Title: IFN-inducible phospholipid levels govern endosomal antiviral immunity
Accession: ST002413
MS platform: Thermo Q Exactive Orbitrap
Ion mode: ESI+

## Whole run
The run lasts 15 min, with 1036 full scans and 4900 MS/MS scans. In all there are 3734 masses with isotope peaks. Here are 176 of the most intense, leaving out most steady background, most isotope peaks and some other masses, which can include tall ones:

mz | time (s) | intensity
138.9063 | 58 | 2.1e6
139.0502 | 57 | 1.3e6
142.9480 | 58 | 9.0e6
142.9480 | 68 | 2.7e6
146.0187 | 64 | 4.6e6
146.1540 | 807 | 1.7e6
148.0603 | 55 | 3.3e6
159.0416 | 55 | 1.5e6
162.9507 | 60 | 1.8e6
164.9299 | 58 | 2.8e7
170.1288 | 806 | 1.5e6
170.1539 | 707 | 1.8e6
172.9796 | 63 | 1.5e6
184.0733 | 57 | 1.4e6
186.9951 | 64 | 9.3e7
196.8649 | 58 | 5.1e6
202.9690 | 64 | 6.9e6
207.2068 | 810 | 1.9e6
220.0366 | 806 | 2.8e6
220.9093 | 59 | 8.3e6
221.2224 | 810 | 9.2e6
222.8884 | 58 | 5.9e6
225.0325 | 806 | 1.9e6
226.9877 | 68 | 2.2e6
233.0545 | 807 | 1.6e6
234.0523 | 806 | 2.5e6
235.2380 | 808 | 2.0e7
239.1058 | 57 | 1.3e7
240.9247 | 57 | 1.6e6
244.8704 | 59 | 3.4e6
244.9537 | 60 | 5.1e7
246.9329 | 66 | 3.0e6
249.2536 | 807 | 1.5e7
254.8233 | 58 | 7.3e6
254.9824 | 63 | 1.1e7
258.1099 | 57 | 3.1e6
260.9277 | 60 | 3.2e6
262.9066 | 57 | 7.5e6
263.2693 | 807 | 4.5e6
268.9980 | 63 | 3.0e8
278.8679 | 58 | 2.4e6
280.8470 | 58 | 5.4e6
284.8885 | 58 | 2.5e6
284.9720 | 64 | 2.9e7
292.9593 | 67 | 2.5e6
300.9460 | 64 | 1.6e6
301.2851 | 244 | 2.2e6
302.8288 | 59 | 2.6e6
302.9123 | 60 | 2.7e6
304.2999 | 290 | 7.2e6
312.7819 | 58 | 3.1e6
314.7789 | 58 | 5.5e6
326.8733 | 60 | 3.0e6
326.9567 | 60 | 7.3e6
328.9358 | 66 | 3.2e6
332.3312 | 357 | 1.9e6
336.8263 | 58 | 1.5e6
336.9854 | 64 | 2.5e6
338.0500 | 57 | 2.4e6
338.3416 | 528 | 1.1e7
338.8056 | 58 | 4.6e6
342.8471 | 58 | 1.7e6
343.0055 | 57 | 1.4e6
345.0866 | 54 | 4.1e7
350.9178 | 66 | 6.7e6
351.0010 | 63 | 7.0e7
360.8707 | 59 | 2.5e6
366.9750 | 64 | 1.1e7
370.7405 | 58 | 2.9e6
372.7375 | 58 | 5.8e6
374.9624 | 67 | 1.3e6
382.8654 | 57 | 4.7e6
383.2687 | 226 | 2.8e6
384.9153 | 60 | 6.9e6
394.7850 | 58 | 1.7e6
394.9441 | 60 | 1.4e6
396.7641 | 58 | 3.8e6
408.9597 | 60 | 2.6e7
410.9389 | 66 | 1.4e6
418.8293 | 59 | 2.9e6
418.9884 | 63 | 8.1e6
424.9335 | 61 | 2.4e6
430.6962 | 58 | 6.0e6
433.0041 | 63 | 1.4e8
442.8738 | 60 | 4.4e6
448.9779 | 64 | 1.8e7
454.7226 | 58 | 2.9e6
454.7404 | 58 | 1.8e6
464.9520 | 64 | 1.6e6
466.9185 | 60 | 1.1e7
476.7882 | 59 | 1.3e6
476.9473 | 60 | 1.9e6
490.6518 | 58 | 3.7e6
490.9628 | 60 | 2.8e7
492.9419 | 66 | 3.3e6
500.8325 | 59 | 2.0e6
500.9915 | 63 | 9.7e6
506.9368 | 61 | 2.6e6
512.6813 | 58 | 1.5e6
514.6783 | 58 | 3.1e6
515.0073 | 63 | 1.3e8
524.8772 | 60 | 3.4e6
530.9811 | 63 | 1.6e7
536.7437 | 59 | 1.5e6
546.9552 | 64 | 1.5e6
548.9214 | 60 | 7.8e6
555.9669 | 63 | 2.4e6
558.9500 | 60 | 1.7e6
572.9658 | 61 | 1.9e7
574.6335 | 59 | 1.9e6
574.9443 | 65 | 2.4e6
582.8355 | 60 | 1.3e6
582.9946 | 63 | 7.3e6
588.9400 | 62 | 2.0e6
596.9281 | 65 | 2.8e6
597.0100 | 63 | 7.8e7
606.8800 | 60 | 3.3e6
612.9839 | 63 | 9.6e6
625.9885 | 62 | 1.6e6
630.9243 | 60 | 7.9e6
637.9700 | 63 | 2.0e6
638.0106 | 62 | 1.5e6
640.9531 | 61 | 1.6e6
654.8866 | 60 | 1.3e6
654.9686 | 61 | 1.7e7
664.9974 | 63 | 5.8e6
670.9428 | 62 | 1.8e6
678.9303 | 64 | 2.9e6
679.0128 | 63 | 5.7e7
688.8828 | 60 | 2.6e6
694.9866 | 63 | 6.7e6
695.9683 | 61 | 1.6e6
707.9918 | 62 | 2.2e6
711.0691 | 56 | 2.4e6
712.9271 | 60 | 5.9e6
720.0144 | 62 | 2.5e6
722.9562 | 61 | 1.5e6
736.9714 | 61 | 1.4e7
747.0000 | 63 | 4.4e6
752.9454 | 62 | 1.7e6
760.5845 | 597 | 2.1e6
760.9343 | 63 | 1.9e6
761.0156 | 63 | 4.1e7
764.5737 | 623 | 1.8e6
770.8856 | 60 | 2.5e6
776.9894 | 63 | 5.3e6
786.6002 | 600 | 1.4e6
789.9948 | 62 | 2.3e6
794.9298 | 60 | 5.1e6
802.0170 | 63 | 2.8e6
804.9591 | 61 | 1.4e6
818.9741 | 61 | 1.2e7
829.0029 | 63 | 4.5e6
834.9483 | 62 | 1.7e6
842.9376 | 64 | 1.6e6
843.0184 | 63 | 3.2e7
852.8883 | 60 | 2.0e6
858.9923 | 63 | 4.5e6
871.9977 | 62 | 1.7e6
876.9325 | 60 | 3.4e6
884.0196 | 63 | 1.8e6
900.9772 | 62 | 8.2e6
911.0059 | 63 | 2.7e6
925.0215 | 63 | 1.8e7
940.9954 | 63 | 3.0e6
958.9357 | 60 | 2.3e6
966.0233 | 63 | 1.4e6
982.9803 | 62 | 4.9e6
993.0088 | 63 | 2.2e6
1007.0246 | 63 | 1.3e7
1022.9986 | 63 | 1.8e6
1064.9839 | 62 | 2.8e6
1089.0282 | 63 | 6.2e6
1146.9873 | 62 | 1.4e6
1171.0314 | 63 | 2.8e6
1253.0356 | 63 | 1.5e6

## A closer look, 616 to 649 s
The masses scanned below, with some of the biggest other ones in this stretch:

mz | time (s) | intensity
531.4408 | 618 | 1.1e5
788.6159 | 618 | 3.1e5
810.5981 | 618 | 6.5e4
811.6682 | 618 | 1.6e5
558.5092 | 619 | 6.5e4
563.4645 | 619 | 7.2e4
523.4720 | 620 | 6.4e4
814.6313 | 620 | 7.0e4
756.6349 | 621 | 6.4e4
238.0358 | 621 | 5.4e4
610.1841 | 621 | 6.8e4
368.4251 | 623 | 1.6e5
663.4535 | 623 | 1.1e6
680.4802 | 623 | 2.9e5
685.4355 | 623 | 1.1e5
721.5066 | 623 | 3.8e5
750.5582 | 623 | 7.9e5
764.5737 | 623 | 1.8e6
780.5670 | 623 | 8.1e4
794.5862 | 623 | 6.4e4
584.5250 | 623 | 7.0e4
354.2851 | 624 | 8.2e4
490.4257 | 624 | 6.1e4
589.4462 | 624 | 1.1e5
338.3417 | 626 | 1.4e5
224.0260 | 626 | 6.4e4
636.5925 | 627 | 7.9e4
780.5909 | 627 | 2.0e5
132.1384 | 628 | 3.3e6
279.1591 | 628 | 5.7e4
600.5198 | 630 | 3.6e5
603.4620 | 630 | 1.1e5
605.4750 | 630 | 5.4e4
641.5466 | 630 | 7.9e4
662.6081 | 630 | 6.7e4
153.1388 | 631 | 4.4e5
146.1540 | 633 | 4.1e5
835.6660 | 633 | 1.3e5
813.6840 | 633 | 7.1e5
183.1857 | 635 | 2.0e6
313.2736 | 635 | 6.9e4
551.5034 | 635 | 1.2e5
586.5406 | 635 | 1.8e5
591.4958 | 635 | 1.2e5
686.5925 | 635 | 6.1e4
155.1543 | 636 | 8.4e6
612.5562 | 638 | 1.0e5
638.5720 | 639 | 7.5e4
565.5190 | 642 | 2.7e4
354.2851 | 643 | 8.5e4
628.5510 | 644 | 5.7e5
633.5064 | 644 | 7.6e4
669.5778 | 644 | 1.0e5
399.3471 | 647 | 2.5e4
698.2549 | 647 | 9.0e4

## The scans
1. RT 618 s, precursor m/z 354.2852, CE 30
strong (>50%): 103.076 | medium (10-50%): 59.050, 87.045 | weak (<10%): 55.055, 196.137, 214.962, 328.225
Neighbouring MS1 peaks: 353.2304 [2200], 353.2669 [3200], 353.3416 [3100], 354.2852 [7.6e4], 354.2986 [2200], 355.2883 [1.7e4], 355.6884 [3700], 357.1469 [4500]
C17H40NO6+; most likely C17H36O6 as [M+NH4]+. No structure assigned. Confidence 0.92.
Possible structures for C17H36O6 [M+NH4]+ (probability):
40% CCCCOCCOCCOCOCCOCCOCCCC
60% not listed
Peak assignments:
m/z 55.055 C4H7+
m/z 59.050 C3H7O+
m/z 87.045 C4H7O2+
m/z 103.076 C5H11O2+

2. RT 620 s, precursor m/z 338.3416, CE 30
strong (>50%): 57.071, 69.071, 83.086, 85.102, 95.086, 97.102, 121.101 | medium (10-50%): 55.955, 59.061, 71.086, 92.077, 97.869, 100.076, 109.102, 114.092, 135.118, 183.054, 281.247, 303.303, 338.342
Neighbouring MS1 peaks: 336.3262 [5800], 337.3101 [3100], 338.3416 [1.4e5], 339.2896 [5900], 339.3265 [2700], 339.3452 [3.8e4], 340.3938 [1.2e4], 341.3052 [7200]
Likely the lipid FA 22:1 amide (C22H43NO, [M+H]+). Confidence 0.83.
Peak assignments:
m/z 57.071 C4H9+
m/z 69.071 C5H9+
m/z 71.086 C5H11+
m/z 83.086 C6H11+
m/z 85.102 C6H13+
m/z 95.086 C7H11+
m/z 97.102 C7H13+
m/z 100.076 C5H10NO+
m/z 109.102 C8H13+
m/z 114.092 C6H12NO+
m/z 121.101 C9H13+
m/z 135.118 C10H15+
m/z 338.342 precursor

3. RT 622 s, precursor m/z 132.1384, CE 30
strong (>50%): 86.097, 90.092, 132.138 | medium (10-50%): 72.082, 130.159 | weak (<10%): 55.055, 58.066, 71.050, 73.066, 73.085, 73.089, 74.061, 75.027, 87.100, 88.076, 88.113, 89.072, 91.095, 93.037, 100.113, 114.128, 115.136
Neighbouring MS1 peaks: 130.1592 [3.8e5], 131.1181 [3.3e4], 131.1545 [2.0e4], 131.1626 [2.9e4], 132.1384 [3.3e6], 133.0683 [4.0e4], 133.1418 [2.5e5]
Ion formula C7H18NO+; adduct and structure open. Confidence 0.99.
Peak assignments:
m/z 58.066 C3H8N+
m/z 72.082 C4H10N+
m/z 73.066 C4H9O+
m/z 86.097 C5H12N+
m/z 88.113 C5H14N+
m/z 90.092 C4H12NO+
m/z 100.113 C6H14N+
m/z 114.128 C7H16N+
m/z 132.138 precursor

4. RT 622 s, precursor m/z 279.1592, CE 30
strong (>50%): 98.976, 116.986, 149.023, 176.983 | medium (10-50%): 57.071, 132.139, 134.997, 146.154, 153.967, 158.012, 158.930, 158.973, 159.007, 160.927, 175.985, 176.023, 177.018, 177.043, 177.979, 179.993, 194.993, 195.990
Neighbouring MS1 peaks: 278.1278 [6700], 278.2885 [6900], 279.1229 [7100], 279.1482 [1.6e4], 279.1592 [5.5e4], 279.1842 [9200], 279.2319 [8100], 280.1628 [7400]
Ion formula C16H23O4+; adduct and structure open. Some main peaks are unassigned, so the spectrum may be mixed. The spectrum may be mixed.

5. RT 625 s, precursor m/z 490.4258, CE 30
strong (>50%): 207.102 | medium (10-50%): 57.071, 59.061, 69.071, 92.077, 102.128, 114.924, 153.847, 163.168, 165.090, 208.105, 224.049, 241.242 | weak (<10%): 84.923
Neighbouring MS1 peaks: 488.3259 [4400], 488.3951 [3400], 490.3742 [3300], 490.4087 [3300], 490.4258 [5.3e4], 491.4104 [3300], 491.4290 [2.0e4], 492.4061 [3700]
Ion formula C31H56NO3+; adduct and structure open. Confidence 0.99.
Peak assignments:
m/z 57.071 C4H9+
m/z 69.071 C5H9+
m/z 207.102 C12H15O3+

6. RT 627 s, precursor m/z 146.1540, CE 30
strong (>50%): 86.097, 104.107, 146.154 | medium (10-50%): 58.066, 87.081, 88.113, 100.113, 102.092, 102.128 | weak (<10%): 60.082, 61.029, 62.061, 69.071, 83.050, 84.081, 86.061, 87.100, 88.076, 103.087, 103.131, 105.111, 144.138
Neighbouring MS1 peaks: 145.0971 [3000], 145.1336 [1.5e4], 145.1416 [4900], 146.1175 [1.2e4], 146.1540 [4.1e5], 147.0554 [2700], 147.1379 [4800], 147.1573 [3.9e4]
Ion formula C8H20NO+; adduct and structure open. Confidence 0.93. Class: Organonitrogen compounds.
Peak assignments:
m/z 58.066 C3H8N+
m/z 60.082 C3H10N+
m/z 62.061 C2H8NO+
m/z 69.071 C5H9+
m/z 86.097 C5H12N+
m/z 87.081 C5H11O+
m/z 88.076 C4H10NO+
m/z 88.113 C5H14N+
m/z 100.113 C6H14N+
m/z 102.092 C5H12NO+
m/z 102.128 C6H16N+
m/z 104.107 C5H14NO+
m/z 146.154 precursor

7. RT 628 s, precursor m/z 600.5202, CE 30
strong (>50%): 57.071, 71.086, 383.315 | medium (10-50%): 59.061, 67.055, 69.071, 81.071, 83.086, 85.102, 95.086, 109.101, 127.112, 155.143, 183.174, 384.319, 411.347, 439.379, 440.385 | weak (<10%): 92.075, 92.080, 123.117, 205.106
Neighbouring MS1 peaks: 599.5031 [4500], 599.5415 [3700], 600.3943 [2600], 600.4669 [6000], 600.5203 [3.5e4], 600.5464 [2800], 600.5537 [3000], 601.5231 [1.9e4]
Level 3: TG 32:0 | C35H66O6 | [M+NH4]+.
Peak assignments:
m/z 57.071 C4H9+
m/z 67.055 C5H7+
m/z 69.071 C5H9+
m/z 71.086 C5H11+
m/z 81.071 C6H9+
m/z 83.086 C6H11+
m/z 85.102 C6H13+
m/z 95.086 C7H11+
m/z 109.101 C8H13+
m/z 123.117 C9H15+
m/z 127.112 C8H15O+
m/z 155.143 C10H19O+
m/z 439.379 C27H51O4+

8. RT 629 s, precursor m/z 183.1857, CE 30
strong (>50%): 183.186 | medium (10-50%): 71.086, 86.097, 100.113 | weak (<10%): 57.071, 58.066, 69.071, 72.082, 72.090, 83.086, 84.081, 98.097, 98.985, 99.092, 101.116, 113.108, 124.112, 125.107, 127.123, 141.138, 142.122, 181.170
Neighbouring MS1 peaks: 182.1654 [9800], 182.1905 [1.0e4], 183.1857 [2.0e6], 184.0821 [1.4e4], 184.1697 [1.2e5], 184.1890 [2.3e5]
Ion formula C11H23N2+; adduct and structure open. Confidence 0.99.
Peak assignments:
m/z 57.071 C4H9+
m/z 58.066 C3H8N+
m/z 69.071 C5H9+
m/z 71.086 C5H11+
m/z 72.082 C4H10N+
m/z 83.086 C6H11+
m/z 84.081 C5H10N+
m/z 86.097 C5H12N+
m/z 98.097 C6H12N+
m/z 99.092 C5H11N2+
m/z 100.113 C6H14N+
m/z 113.108 C6H13N2+
m/z 124.112 C8H14N+
m/z 125.107 C7H13N2+
m/z 127.123 C7H15N2+
m/z 141.138 C8H17N2+
m/z 183.186 precursor

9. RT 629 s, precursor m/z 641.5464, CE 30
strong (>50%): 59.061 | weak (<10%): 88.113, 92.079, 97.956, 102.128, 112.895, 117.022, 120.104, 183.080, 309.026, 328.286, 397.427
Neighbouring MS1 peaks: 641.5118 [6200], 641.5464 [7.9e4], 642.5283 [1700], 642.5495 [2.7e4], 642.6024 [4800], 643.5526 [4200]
Ion formula C37H73N2O6+; adduct and structure open. Another ion of the same compound would help confirm this. Confidence 0.96.
Peak assignments:
m/z 59.061 C2H7N2+
m/z 88.113 C5H14N+
m/z 102.128 C6H16N+
m/z 328.286 C19H38NO3+

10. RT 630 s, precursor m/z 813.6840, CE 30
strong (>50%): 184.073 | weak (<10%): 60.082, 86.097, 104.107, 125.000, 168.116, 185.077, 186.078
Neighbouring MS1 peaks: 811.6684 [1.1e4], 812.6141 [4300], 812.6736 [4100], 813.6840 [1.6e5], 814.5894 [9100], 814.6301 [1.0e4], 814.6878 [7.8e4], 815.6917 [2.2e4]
Level 3: SM 42:2;O2 | C47H93N2O6P | [M+H]+. Only the total of carbons and double bonds is known.
Peak assignments:
m/z 86.097 C5H12N+
m/z 184.073 C5H15NO4P+

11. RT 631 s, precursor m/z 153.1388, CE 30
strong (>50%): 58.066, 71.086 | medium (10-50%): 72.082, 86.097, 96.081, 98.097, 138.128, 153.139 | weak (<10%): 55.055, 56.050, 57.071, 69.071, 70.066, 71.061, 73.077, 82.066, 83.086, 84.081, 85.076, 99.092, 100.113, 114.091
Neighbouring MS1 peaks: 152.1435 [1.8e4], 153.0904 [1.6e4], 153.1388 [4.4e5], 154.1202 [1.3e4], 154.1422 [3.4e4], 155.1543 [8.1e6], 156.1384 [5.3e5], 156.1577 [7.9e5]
Ion formula C9H17N2+; adduct and structure open. Confidence 0.99.
Peak assignments:
m/z 57.071 C4H9+
m/z 58.066 C3H8N+
m/z 70.066 C4H8N+
m/z 71.086 C5H11+
m/z 72.082 C4H10N+
m/z 82.066 C5H8N+
m/z 84.081 C5H10N+
m/z 86.097 C5H12N+
m/z 96.081 C6H10N+
m/z 98.097 C6H12N+
m/z 153.139 precursor

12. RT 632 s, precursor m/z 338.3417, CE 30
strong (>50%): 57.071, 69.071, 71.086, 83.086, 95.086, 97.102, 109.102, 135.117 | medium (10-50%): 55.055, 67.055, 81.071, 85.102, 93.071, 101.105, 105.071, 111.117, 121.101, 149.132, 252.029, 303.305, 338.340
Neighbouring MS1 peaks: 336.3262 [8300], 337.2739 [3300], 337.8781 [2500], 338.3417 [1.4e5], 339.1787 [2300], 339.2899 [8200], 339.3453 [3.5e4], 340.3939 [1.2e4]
Ion formula C22H44NO+; adduct and structure open. Confidence 1.00.
Peak assignments:
m/z 55.055 C4H7+
m/z 57.071 C4H9+
m/z 67.055 C5H7+
m/z 69.071 C5H9+
m/z 71.086 C5H11+
m/z 81.071 C6H9+
m/z 83.086 C6H11+
m/z 85.102 C6H13+
m/z 93.071 C7H9+
m/z 95.086 C7H11+
m/z 97.102 C7H13+
m/z 105.071 C8H9+
m/z 109.102 C8H13+
m/z 111.117 C8H15+
m/z 121.101 C9H13+
m/z 135.117 C10H15+
m/z 149.132 C11H17+
m/z 338.340 precursor

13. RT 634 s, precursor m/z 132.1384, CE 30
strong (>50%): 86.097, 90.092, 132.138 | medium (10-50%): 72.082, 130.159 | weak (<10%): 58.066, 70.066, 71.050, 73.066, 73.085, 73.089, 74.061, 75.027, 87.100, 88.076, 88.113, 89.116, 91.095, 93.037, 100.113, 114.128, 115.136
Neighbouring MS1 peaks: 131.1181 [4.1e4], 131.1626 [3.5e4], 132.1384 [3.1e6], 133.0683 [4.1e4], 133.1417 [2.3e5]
Ion formula C7H18NO+; adduct and structure open. Confidence 0.99.
Peak assignments:
m/z 58.066 C3H8N+
m/z 72.082 C4H10N+
m/z 73.066 C4H9O+
m/z 86.097 C5H12N+
m/z 88.113 C5H14N+
m/z 90.092 C4H12NO+
m/z 100.113 C6H14N+
m/z 114.128 C7H16N+
m/z 132.138 precursor

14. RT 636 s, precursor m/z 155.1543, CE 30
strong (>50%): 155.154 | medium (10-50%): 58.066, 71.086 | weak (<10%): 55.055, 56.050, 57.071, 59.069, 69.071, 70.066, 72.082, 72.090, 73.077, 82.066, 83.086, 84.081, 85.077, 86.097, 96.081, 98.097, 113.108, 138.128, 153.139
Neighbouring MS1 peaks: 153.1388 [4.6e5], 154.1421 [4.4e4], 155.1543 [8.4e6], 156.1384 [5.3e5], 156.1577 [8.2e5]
Ion formula C9H19N2+; adduct and structure open. Confidence 0.98.
Peak assignments:
m/z 57.071 C4H9+
m/z 58.066 C3H8N+
m/z 70.066 C4H8N+
m/z 71.086 C5H11+
m/z 72.082 C4H10N+
m/z 82.066 C5H8N+
m/z 84.081 C5H10N+
m/z 86.097 C5H12N+
m/z 96.081 C6H10N+
m/z 98.097 C6H12N+
m/z 138.128 C9H16N+
m/z 155.154 precursor

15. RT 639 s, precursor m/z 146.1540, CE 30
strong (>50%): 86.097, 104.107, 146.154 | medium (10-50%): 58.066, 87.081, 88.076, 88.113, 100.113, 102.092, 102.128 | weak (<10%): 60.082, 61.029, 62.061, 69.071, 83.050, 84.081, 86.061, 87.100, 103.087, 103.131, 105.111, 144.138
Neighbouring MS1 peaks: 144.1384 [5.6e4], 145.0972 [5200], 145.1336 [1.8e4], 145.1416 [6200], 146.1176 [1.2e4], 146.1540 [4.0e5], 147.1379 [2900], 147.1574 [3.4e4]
Ion formula C8H20NO+; adduct and structure open. Confidence 0.93.
Peak assignments:
m/z 58.066 C3H8N+
m/z 60.082 C3H10N+
m/z 62.061 C2H8NO+
m/z 69.071 C5H9+
m/z 84.081 C5H10N+
m/z 86.097 C5H12N+
m/z 87.081 C5H11O+
m/z 88.076 C4H10NO+
m/z 88.113 C5H14N+
m/z 100.113 C6H14N+
m/z 102.092 C5H12NO+
m/z 102.128 C6H16N+
m/z 104.107 C5H14NO+
m/z 146.154 precursor

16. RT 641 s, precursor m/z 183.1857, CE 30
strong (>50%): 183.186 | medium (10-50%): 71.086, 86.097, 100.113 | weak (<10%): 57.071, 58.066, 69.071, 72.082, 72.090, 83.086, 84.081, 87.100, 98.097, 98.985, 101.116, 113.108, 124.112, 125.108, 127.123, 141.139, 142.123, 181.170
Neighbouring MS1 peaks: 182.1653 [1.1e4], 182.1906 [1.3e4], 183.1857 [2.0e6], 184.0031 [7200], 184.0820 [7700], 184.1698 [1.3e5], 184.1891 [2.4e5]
Ion formula C11H23N2+; adduct and structure open. Confidence 0.99.
Peak assignments:
m/z 57.071 C4H9+
m/z 58.066 C3H8N+
m/z 69.071 C5H9+
m/z 71.086 C5H11+
m/z 72.082 C4H10N+
m/z 83.086 C6H11+
m/z 84.081 C5H10N+
m/z 86.097 C5H12N+
m/z 98.097 C6H12N+
m/z 100.113 C6H14N+
m/z 113.108 C6H13N2+
m/z 124.112 C8H14N+
m/z 125.108 C7H13N2+
m/z 127.123 C7H15N2+
m/z 141.139 C8H17N2+
m/z 183.186 precursor

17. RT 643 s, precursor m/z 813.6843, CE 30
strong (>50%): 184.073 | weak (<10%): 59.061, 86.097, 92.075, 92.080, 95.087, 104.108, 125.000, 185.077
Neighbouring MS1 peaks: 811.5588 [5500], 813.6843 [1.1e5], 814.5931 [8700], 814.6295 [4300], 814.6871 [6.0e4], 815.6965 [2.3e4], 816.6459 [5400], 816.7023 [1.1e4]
Level 3: SM 42:2;O2 | C47H93N2O6P | [M+H]+.
Peak assignments:
m/z 86.097 C5H12N+
m/z 184.073 C5H15NO4P+

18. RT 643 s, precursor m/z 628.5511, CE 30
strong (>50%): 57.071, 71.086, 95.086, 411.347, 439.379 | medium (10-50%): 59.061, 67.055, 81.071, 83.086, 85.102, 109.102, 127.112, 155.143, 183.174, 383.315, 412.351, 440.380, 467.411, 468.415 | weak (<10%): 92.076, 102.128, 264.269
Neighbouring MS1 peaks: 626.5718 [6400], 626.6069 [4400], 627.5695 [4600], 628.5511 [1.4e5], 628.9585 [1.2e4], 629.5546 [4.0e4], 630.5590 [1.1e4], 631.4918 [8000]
triacylglycerol; TG 34:0; C37H70O6; [M+NH4]+.
Peak assignments:
m/z 57.071 C4H9+
m/z 67.055 C5H7+
m/z 71.086 C5H11+
m/z 81.071 C6H9+
m/z 83.086 C6H11+
m/z 85.102 C6H13+
m/z 95.086 C7H11+
m/z 102.128 C6H16N+
m/z 109.102 C8H13+
m/z 127.112 C8H15O+
m/z 155.143 C10H19O+
m/z 183.174 C12H23O+
m/z 264.269 C18H34N+
m/z 467.411 C29H55O4+

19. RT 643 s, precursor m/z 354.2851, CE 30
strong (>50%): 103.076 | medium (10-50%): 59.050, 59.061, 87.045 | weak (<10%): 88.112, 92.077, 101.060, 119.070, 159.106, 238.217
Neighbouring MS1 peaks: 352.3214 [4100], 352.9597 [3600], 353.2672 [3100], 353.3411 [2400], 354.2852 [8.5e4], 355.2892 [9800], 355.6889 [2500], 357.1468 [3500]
C17H40NO6+; most likely C17H36O6 as [M+NH4]+. No structure assigned. Confidence 0.91.
Possible structures for C17H36O6 [M+NH4]+ (probability):
40% CCCCOCCOCCOCOCCOCCOCCCC
60% not listed
Peak assignments:
m/z 59.050 C3H7O+
m/z 87.045 C4H7O2+
m/z 101.060 C5H9O2+
m/z 103.076 C5H11O2+
m/z 119.070 C5H11O3+
m/z 238.217 C15H28NO+

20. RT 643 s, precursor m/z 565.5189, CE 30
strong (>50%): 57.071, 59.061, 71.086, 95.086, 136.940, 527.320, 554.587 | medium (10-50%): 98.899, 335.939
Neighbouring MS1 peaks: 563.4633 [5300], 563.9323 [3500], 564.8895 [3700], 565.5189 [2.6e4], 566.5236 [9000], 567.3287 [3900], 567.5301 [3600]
Best ion formula, uncertain: C36H69O4+. Some main peaks are unassigned, so the spectrum may be mixed.

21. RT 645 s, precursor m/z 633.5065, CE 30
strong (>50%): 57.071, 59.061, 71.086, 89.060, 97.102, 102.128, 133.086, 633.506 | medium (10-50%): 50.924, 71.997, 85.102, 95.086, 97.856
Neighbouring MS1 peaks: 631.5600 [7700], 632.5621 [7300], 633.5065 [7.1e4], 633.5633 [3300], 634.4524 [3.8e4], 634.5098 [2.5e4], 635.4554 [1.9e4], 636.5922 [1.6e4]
Elutes with scan 18, and the two masses fit one molecule, C37H70O6, as [M+NH4]+ there and [M+Na]+ here. So this ion is probably C37H70NaO6+.
Peak assignments:
m/z 57.071 C4H9+
m/z 71.086 C5H11+
m/z 85.102 C6H13+
m/z 95.086 C7H11+
m/z 97.102 C7H13+
m/z 633.506 precursor

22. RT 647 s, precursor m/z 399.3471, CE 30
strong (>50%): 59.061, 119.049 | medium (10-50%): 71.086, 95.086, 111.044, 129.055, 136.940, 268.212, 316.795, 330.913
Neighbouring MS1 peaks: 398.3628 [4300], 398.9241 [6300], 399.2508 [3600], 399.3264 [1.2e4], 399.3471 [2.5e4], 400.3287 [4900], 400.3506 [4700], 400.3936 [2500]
C24H47O4+; most likely C24H46O4 as [M+H]+. No structure assigned. Confidence 0.74.
Possible structures for C24H46O4 [M+H]+ (probability):
44% Dilauroyl peroxide, CCCCCCCCCCCC(=O)OOC(=O)CCCCCCCCCCC
7% bis(7-methyloctyl) hexanedioate, CC(C)CCCCCCOC(=O)CCCCC(=O)OCCCCCCC(C)C
4% 6-octadecoxy-6-oxohexanoic acid, CCCCCCCCCCCCCCCCCCOC(=O)CCCCC(=O)O
45% not listed
Peak assignments:
m/z 71.086 C5H11+
m/z 95.086 C7H11+
m/z 111.044 C6H7O2+
m/z 119.049 C8H7O+
m/z 129.055 C6H9O3+

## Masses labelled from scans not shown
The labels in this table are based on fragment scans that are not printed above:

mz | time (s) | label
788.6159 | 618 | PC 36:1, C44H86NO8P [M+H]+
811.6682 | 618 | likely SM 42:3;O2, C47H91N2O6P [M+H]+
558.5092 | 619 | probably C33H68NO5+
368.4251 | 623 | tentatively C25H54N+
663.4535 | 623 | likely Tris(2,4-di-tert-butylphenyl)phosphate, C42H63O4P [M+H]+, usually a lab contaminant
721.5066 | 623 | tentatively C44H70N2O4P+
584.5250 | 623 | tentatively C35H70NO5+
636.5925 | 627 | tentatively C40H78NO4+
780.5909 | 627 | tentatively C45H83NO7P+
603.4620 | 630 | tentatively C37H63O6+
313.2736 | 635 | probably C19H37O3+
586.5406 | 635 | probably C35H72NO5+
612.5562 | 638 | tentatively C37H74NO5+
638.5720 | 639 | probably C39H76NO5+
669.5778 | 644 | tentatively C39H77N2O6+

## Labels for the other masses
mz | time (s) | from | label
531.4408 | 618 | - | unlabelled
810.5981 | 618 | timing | probably [M+Na]+ of the molecule that gives 788.6159 (PC 36:1)
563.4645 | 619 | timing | probably [M+Na]+ of the molecule that gives 558.5092 (C33H64O5)
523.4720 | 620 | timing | probably [M+H-H2O]+ of the molecule that gives 558.5092 (C33H64O5)
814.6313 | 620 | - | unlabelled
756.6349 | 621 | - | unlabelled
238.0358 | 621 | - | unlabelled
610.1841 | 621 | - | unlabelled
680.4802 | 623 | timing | probably [M+NH4]+ of the molecule that gives 663.4535 (likely Tris(2,4-di-tert-butylphenyl)phosphate), usually a lab contaminant
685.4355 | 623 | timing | probably [M+Na]+ of the molecule that gives 663.4535 (likely Tris(2,4-di-tert-butylphenyl)phosphate), usually a lab contaminant
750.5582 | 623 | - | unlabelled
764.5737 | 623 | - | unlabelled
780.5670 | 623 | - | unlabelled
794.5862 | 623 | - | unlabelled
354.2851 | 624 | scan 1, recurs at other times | probably C17H36O6 [M+NH4]+ (perhaps background, or a peak's tail)
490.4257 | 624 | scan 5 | C31H56NO3+
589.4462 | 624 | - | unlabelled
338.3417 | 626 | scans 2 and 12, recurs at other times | likely FA 22:1 amide, C22H43NO [M+H]+, usually a lab contaminant (perhaps background, or a peak's tail)
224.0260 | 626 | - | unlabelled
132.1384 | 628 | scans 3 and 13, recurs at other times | C7H18NO+ (perhaps background, or a peak's tail)
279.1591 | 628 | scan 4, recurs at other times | probably C16H23O4+ (the spectrum may be mixed) (perhaps background, or a peak's tail)
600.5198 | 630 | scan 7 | TG 32:0, C35H66O6 [M+NH4]+
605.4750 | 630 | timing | probably [M+Na]+ of the molecule that gives 600.5198 (TG 32:0)
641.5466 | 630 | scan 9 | probably C37H73N2O6+
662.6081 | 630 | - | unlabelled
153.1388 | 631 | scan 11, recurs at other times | C9H17N2+ (perhaps background, or a peak's tail)
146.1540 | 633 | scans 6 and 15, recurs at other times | C8H20NO+ (perhaps background, or a peak's tail)
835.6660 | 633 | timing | probably [M+Na]+ of the molecule that gives 813.6840 (SM 42:2;O2)
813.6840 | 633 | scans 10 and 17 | SM 42:2;O2, C47H93N2O6P [M+H]+
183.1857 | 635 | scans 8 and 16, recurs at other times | C11H23N2+ (perhaps background, or a peak's tail)
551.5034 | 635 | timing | probably [M+H-H2O]+ of the molecule that gives 586.5406 (C35H68O5)
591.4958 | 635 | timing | probably [M+Na]+ of the molecule that gives 586.5406 (C35H68O5)
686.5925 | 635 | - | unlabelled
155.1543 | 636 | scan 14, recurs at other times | C9H19N2+ (perhaps background, or a peak's tail)
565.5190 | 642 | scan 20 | tentatively C36H69O4+ (the spectrum may be mixed)
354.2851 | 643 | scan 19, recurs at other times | probably C17H36O6 [M+NH4]+ (perhaps background, or a peak's tail)
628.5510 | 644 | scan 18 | TG 34:0, C37H70O6 [M+NH4]+
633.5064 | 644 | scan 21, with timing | probably [M+Na]+ of the molecule that gives 628.5510 (TG 34:0)
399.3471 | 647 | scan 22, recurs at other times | probably C24H46O4 [M+H]+ (perhaps background, or a peak's tail)
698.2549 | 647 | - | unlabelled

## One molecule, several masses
- At 618 s, 2 masses probably come from one molecule, PC 36:1 (C44H86NO8P): 788.6159 [M+H]+ and 810.5981 [M+Na]+.
- At 619 s, 3 masses probably come from one molecule, C33H64O5: 558.5092 [M+NH4]+, 563.4645 [M+Na]+ and 523.4720 [M+H-H2O]+.
- At 623 s, 3 masses probably come from one molecule, likely Tris(2,4-di-tert-butylphenyl)phosphate (C42H63O4P), usually a lab contaminant: 663.4535 [M+H]+, 685.4355 [M+Na]+ and 680.4802 [M+NH4]+.
- At 630 s, 2 masses probably come from one molecule, TG 32:0 (C35H66O6): 600.5198 [M+NH4]+ and 605.4750 [M+Na]+.
- At 633 s, 2 masses probably come from one molecule, SM 42:2;O2 (C47H93N2O6P): 813.6840 [M+H]+ and 835.6660 [M+Na]+.
- At 635 s, 3 masses probably come from one molecule, C35H68O5: 586.5406 [M+NH4]+, 591.4958 [M+Na]+ and 551.5034 [M+H-H2O]+.
- At 644 s, 2 masses probably come from one molecule, TG 34:0 (C37H70O6): 628.5510 [M+NH4]+ and 633.5064 [M+Na]+.